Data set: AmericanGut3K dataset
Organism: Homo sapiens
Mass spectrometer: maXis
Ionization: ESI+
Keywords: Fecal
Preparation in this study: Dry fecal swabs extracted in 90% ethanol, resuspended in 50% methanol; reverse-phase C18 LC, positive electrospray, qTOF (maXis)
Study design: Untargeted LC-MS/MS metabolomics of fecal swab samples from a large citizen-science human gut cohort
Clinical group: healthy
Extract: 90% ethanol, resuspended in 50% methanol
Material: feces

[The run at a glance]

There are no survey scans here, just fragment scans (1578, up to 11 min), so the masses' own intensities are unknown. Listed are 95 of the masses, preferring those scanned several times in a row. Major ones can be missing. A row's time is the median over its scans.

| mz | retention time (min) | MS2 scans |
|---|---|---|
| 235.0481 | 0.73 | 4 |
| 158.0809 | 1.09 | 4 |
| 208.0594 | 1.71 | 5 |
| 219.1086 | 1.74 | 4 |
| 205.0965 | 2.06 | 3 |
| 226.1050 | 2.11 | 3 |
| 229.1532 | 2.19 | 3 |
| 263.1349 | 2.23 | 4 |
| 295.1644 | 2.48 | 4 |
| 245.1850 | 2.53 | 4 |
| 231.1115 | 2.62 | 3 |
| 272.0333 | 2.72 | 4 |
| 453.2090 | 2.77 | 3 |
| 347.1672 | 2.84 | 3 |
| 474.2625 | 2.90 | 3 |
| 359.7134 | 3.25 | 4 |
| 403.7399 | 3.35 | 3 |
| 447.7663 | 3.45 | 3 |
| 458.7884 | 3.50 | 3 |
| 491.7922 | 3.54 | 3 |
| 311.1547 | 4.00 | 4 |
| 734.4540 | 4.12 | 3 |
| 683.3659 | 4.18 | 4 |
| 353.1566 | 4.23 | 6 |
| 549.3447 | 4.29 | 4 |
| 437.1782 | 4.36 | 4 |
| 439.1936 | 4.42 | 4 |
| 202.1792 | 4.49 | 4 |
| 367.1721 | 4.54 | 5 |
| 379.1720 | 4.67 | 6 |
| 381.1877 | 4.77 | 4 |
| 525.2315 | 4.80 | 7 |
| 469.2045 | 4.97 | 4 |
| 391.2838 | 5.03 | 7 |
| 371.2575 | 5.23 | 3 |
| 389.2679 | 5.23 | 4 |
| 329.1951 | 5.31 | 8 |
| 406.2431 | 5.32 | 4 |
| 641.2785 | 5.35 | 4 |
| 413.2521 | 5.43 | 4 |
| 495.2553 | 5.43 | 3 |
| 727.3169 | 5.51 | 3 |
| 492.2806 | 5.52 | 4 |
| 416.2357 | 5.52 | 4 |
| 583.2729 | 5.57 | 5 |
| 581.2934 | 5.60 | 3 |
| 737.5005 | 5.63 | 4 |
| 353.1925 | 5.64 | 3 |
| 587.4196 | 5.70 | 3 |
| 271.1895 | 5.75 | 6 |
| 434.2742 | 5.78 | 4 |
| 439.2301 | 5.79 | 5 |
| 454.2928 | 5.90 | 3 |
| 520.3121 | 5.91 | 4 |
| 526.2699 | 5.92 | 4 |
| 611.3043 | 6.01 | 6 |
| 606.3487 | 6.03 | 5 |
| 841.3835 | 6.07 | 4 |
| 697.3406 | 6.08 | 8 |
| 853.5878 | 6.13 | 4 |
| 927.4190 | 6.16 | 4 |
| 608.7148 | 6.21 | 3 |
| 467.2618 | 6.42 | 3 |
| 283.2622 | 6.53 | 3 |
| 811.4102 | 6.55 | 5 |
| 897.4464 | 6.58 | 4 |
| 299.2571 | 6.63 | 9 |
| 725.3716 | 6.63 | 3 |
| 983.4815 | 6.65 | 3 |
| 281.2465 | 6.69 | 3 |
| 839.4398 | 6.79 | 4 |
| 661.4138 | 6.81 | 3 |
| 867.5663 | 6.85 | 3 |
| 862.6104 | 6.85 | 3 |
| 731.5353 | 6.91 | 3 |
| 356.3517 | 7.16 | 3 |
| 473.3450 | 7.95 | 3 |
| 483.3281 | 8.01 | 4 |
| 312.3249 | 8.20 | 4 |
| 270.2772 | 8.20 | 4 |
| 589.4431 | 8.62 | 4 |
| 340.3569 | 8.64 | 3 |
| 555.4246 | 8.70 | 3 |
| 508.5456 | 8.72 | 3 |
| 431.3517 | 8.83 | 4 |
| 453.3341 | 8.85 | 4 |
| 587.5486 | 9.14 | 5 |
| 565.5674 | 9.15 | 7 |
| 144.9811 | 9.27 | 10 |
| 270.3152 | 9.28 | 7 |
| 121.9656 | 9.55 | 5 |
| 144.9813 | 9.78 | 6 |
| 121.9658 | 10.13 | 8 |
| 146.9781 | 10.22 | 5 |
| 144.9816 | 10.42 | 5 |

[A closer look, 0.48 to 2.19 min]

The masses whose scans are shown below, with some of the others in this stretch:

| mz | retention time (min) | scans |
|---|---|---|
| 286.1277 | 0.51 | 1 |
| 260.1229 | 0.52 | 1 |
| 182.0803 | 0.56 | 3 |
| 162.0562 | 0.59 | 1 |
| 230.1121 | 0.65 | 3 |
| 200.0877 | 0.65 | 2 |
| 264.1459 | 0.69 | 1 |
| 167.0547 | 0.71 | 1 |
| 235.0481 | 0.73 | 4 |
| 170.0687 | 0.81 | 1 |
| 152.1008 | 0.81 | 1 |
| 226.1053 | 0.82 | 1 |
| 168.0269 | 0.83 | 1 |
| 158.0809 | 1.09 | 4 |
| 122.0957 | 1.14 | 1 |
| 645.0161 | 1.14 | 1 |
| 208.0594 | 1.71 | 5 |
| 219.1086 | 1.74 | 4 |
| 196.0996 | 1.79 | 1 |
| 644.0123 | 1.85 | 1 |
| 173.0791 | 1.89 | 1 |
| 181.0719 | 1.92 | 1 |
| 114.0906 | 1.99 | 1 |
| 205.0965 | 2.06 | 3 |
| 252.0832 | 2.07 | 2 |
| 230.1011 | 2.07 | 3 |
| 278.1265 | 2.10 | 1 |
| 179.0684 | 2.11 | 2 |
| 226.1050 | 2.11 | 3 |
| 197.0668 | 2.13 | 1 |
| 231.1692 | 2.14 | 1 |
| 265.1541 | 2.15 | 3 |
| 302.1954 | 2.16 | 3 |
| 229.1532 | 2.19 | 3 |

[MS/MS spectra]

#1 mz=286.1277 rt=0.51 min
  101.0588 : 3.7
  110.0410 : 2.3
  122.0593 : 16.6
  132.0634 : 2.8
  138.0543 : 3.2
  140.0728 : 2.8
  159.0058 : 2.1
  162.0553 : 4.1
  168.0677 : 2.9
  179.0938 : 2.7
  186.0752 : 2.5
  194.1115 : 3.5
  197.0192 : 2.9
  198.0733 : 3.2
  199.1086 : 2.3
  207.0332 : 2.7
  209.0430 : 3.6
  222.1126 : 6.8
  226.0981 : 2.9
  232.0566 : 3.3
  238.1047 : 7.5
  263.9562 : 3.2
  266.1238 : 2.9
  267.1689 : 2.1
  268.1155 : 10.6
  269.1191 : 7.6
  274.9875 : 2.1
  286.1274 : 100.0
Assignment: Neutral losses: H2O to 268.1155, CH2O2 + H2O to 222.1126. Best ion formula, uncertain: C11H21NNaO6+. This ion alone may not settle the call.

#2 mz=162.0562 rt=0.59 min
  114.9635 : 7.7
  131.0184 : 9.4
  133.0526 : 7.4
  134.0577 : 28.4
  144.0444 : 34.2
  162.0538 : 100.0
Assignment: Neutral losses: H2O to 144.0444. C9H8NO2+; most likely C9H7NO2 as [M+H]+. No structure assigned.

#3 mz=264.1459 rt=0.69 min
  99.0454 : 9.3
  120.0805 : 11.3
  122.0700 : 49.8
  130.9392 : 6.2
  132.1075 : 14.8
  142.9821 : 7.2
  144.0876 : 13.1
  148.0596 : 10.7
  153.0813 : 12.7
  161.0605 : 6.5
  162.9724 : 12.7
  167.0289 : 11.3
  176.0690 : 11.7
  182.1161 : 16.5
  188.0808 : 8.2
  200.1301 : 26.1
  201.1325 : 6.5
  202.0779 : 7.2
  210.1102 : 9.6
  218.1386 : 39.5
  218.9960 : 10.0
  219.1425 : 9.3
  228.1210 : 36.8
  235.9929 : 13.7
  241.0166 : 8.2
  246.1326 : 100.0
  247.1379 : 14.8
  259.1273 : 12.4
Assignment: Neutral losses: CH2O2 + H2O to 200.1301. Best ion formula, uncertain: C11H22NO6+. A better scan would help confirm this.

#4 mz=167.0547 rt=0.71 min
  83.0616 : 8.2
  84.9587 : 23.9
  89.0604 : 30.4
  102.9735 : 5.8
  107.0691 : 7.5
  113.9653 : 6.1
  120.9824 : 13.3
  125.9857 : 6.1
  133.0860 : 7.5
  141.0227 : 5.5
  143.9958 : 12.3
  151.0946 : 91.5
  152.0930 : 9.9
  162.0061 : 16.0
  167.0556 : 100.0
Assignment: Low-mass fragments fit 107.0691 C4H11O3+, 89.0604 C4H9O2+. No formula scored well. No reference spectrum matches.

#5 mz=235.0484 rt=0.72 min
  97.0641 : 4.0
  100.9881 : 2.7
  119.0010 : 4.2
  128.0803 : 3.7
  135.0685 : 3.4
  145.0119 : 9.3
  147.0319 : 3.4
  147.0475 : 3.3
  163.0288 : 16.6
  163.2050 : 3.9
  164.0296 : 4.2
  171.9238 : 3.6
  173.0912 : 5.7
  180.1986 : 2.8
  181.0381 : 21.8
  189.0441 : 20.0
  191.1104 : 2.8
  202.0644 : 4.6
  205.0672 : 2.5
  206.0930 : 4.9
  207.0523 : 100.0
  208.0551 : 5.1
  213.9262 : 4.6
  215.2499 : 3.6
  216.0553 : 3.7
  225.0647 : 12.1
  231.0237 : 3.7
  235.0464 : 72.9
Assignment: Reads as metal adduct ion. (p = 0.86)

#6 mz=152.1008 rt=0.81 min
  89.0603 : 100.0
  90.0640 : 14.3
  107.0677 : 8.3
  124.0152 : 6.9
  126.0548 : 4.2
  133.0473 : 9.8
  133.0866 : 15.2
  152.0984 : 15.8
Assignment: No formula scored well. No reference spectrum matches.

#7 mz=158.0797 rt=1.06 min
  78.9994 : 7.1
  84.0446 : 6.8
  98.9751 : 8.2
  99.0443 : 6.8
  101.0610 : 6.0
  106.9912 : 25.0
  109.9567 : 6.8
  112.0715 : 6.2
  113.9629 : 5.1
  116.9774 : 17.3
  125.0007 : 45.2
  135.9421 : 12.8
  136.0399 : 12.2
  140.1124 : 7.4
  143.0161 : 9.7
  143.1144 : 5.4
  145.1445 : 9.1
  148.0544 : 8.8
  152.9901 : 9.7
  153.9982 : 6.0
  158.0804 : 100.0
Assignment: Low-mass fragments fit 99.0443 C5H7O2+, 84.0446 C4H6NO+. No formula scored well. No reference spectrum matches.

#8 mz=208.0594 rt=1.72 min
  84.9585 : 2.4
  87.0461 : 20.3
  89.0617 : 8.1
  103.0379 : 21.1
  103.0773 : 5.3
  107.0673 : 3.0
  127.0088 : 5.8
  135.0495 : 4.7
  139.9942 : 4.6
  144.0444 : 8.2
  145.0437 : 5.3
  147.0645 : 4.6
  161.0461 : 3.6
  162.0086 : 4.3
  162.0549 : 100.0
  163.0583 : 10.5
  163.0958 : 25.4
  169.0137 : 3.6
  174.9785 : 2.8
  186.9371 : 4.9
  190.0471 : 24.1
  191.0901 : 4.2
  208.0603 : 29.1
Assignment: C10H10NO4+; most likely C10H9NO4 as [M+H]+. No structure assigned. A better scan would help confirm this. (p = 0.81).
Ranked candidates for C10H9NO4 [M+H]+: 2-(6-hydroxy-2-oxo-1,3-dihydroindol-3-yl)acetic acid, O=C(O)CC1C(=O)Nc2cc(O)ccc21: 0.06; 2-(7-hydroxy-2-oxo-1,3-dihydroindol-3-yl)acetic acid, O=C(O)CC1C(=O)Nc2c(O)cccc21: 0.06; 2-(5-hydroxy-2-oxo-1,3-dihydroindol-3-yl)acetic acid, O=C(O)CC1C(=O)Nc2ccc(O)cc21 (in silico): 0.04; other: 0.84

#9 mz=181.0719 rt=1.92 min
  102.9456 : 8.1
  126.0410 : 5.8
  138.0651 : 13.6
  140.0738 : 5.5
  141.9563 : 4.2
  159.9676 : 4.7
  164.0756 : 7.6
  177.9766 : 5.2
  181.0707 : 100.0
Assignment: Neutral losses: HNCO to 138.0651. [M+H]+ of C7H8N4O2; best candidate, uncertain: Theobromine, Cn1cnc2c1c(=O)[nH]c(=O)n2C.

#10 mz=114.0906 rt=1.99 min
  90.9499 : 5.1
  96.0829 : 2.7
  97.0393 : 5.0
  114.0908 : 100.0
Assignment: Best ion formula, uncertain: C6H12NO+. A better scan would help confirm this.

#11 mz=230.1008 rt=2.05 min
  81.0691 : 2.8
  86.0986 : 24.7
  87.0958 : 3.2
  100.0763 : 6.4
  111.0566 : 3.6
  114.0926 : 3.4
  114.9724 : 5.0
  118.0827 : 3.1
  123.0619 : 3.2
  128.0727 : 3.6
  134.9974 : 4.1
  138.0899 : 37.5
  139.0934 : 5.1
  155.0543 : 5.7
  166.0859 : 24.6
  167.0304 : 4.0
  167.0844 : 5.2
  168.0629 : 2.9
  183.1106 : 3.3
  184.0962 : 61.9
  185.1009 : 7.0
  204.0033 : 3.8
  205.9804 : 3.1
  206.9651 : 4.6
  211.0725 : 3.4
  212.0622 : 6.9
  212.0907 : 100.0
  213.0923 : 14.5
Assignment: Neutral losses: H2O to 212.0907, CH2O2 to 184.0962. Best ion formula, uncertain: C10H16NO5+. A better scan would help confirm this. (p = 0.76)

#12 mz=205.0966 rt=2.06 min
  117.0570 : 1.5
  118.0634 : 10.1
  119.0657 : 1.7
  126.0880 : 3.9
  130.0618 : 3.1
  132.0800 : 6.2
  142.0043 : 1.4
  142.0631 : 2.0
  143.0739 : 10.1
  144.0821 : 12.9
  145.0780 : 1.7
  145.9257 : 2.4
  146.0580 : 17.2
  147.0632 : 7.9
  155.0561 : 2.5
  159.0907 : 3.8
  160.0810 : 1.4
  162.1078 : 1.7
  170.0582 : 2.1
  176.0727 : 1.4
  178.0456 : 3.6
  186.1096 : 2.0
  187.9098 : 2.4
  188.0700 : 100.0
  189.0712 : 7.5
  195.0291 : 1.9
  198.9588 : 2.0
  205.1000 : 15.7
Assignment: Neutral losses: NH3 to 188.0700. Likely Tryptophan, NC(Cc1c[nH]c2ccccc12)C(=O)O (C11H12N2O2, [M+H]+). A better scan would help confirm this. (p = 0.87).
Ranked candidates for C11H12N2O2 [M+H]+: Tryptophan, NC(Cc1c[nH]c2ccccc12)C(=O)O: 0.87; other: 0.13

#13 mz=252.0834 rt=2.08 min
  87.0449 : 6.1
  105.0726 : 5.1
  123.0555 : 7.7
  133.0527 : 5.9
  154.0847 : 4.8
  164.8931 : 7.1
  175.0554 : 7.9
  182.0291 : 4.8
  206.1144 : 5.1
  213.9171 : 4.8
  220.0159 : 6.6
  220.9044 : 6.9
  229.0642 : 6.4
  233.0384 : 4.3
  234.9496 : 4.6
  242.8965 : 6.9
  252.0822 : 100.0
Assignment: Best ion formula, uncertain: C10H15NNaO5+. This ion alone may not settle the call.

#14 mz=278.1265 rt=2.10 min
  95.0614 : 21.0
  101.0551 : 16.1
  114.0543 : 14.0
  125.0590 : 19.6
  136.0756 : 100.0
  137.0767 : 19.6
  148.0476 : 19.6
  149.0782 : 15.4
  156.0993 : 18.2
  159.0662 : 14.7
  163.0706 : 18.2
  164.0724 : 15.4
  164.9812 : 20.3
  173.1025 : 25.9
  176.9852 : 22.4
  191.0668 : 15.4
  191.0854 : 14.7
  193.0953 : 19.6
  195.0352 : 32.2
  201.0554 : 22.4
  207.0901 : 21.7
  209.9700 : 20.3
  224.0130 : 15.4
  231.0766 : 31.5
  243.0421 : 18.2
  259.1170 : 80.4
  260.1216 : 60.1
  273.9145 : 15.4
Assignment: Low-mass fragments fit 173.1025 C6H13N4O2+, 114.0543 C5H8NO2+. No formula scored well. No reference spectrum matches.

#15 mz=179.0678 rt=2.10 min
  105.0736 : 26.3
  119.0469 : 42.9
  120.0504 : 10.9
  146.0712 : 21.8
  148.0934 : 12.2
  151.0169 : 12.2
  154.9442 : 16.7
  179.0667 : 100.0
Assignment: Neutral losses: C2H4O2 to 119.0469. Best ion formula, uncertain: C8H12NaO3+.

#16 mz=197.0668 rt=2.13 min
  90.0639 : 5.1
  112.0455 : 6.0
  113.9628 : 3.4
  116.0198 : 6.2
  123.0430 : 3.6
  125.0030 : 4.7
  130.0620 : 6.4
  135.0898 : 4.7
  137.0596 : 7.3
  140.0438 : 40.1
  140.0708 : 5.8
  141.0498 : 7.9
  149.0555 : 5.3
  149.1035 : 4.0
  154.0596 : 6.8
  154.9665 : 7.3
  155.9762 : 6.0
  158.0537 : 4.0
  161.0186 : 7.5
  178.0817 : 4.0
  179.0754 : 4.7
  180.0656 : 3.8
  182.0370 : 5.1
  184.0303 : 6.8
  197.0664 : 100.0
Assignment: Neutral losses: HNCO to 154.0596. Ion formula C7H9N4O3+; adduct and structure open. A better scan would help confirm this.

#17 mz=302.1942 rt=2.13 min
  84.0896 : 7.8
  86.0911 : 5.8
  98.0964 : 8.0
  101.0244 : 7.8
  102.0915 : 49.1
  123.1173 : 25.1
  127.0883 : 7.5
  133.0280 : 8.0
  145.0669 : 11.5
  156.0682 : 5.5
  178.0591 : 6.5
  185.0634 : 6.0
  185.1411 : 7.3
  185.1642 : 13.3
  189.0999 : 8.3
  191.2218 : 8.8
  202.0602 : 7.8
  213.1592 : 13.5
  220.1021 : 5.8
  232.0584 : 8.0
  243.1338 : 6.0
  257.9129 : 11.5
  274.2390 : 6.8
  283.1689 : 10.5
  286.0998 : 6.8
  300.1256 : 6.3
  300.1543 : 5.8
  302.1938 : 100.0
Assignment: Best ion formula, uncertain: C15H28NO5+. A better scan would help confirm this.

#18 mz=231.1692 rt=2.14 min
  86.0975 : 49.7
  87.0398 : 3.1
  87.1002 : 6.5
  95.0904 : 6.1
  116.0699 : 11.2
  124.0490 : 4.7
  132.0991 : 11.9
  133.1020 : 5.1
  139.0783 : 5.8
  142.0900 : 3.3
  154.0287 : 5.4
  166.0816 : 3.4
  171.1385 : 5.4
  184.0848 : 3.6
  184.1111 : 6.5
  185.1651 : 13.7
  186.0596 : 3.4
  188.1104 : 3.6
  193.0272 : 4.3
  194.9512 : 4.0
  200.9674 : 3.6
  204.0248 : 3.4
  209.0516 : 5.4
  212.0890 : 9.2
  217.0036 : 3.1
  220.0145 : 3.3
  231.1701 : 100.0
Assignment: Best ion formula, uncertain: C11H23N2O3+.

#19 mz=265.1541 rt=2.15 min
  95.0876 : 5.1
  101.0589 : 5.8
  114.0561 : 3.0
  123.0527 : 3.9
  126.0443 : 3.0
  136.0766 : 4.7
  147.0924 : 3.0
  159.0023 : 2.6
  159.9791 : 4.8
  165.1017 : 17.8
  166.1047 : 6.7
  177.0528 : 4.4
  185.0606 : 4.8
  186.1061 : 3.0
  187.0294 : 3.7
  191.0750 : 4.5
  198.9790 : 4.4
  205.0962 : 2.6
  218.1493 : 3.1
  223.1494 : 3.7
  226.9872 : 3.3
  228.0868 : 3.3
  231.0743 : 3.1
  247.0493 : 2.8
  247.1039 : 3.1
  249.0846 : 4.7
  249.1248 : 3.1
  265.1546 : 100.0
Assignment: Best ion formula, uncertain: C14H21N2O3+.

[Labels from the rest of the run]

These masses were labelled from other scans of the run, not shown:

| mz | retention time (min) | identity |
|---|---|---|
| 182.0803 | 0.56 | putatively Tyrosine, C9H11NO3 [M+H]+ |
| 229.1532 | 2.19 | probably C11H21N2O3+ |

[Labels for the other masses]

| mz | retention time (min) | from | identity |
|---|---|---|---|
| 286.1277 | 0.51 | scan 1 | tentatively C11H21NNaO6+ |
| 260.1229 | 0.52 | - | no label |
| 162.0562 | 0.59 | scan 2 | probably C9H7NO2 [M+H]+ |
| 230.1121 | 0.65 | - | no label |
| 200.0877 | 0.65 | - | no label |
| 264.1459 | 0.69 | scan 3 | tentatively C11H22NO6+ |
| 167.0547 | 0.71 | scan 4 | no label |
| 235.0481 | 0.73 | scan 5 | probably a metal adduct ion |
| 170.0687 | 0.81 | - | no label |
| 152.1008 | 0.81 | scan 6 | no label |
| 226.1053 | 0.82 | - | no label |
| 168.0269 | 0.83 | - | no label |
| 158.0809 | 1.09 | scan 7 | no label |
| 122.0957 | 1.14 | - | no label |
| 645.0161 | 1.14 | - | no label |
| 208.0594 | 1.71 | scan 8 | probably C10H9NO4 [M+H]+ |
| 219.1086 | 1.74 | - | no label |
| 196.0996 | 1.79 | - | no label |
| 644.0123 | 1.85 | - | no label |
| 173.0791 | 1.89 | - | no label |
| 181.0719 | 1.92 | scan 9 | tentatively Theobromine, C7H8N4O2 [M+H]+ |
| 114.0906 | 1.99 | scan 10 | tentatively C6H12NO+ |
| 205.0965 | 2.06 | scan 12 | likely Tryptophan, C11H12N2O2 [M+H]+ |
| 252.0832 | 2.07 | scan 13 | tentatively C10H15NNaO5+ |
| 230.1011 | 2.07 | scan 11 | tentatively C10H16NO5+ |
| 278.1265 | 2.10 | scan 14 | no label |
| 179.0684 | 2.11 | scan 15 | tentatively C8H12NaO3+ |
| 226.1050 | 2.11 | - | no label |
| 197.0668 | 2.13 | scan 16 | probably C7H9N4O3+ |
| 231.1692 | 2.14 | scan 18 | tentatively C11H23N2O3+ |
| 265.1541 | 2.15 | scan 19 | tentatively C14H21N2O3+ |
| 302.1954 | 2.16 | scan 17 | tentatively C15H28NO5+ |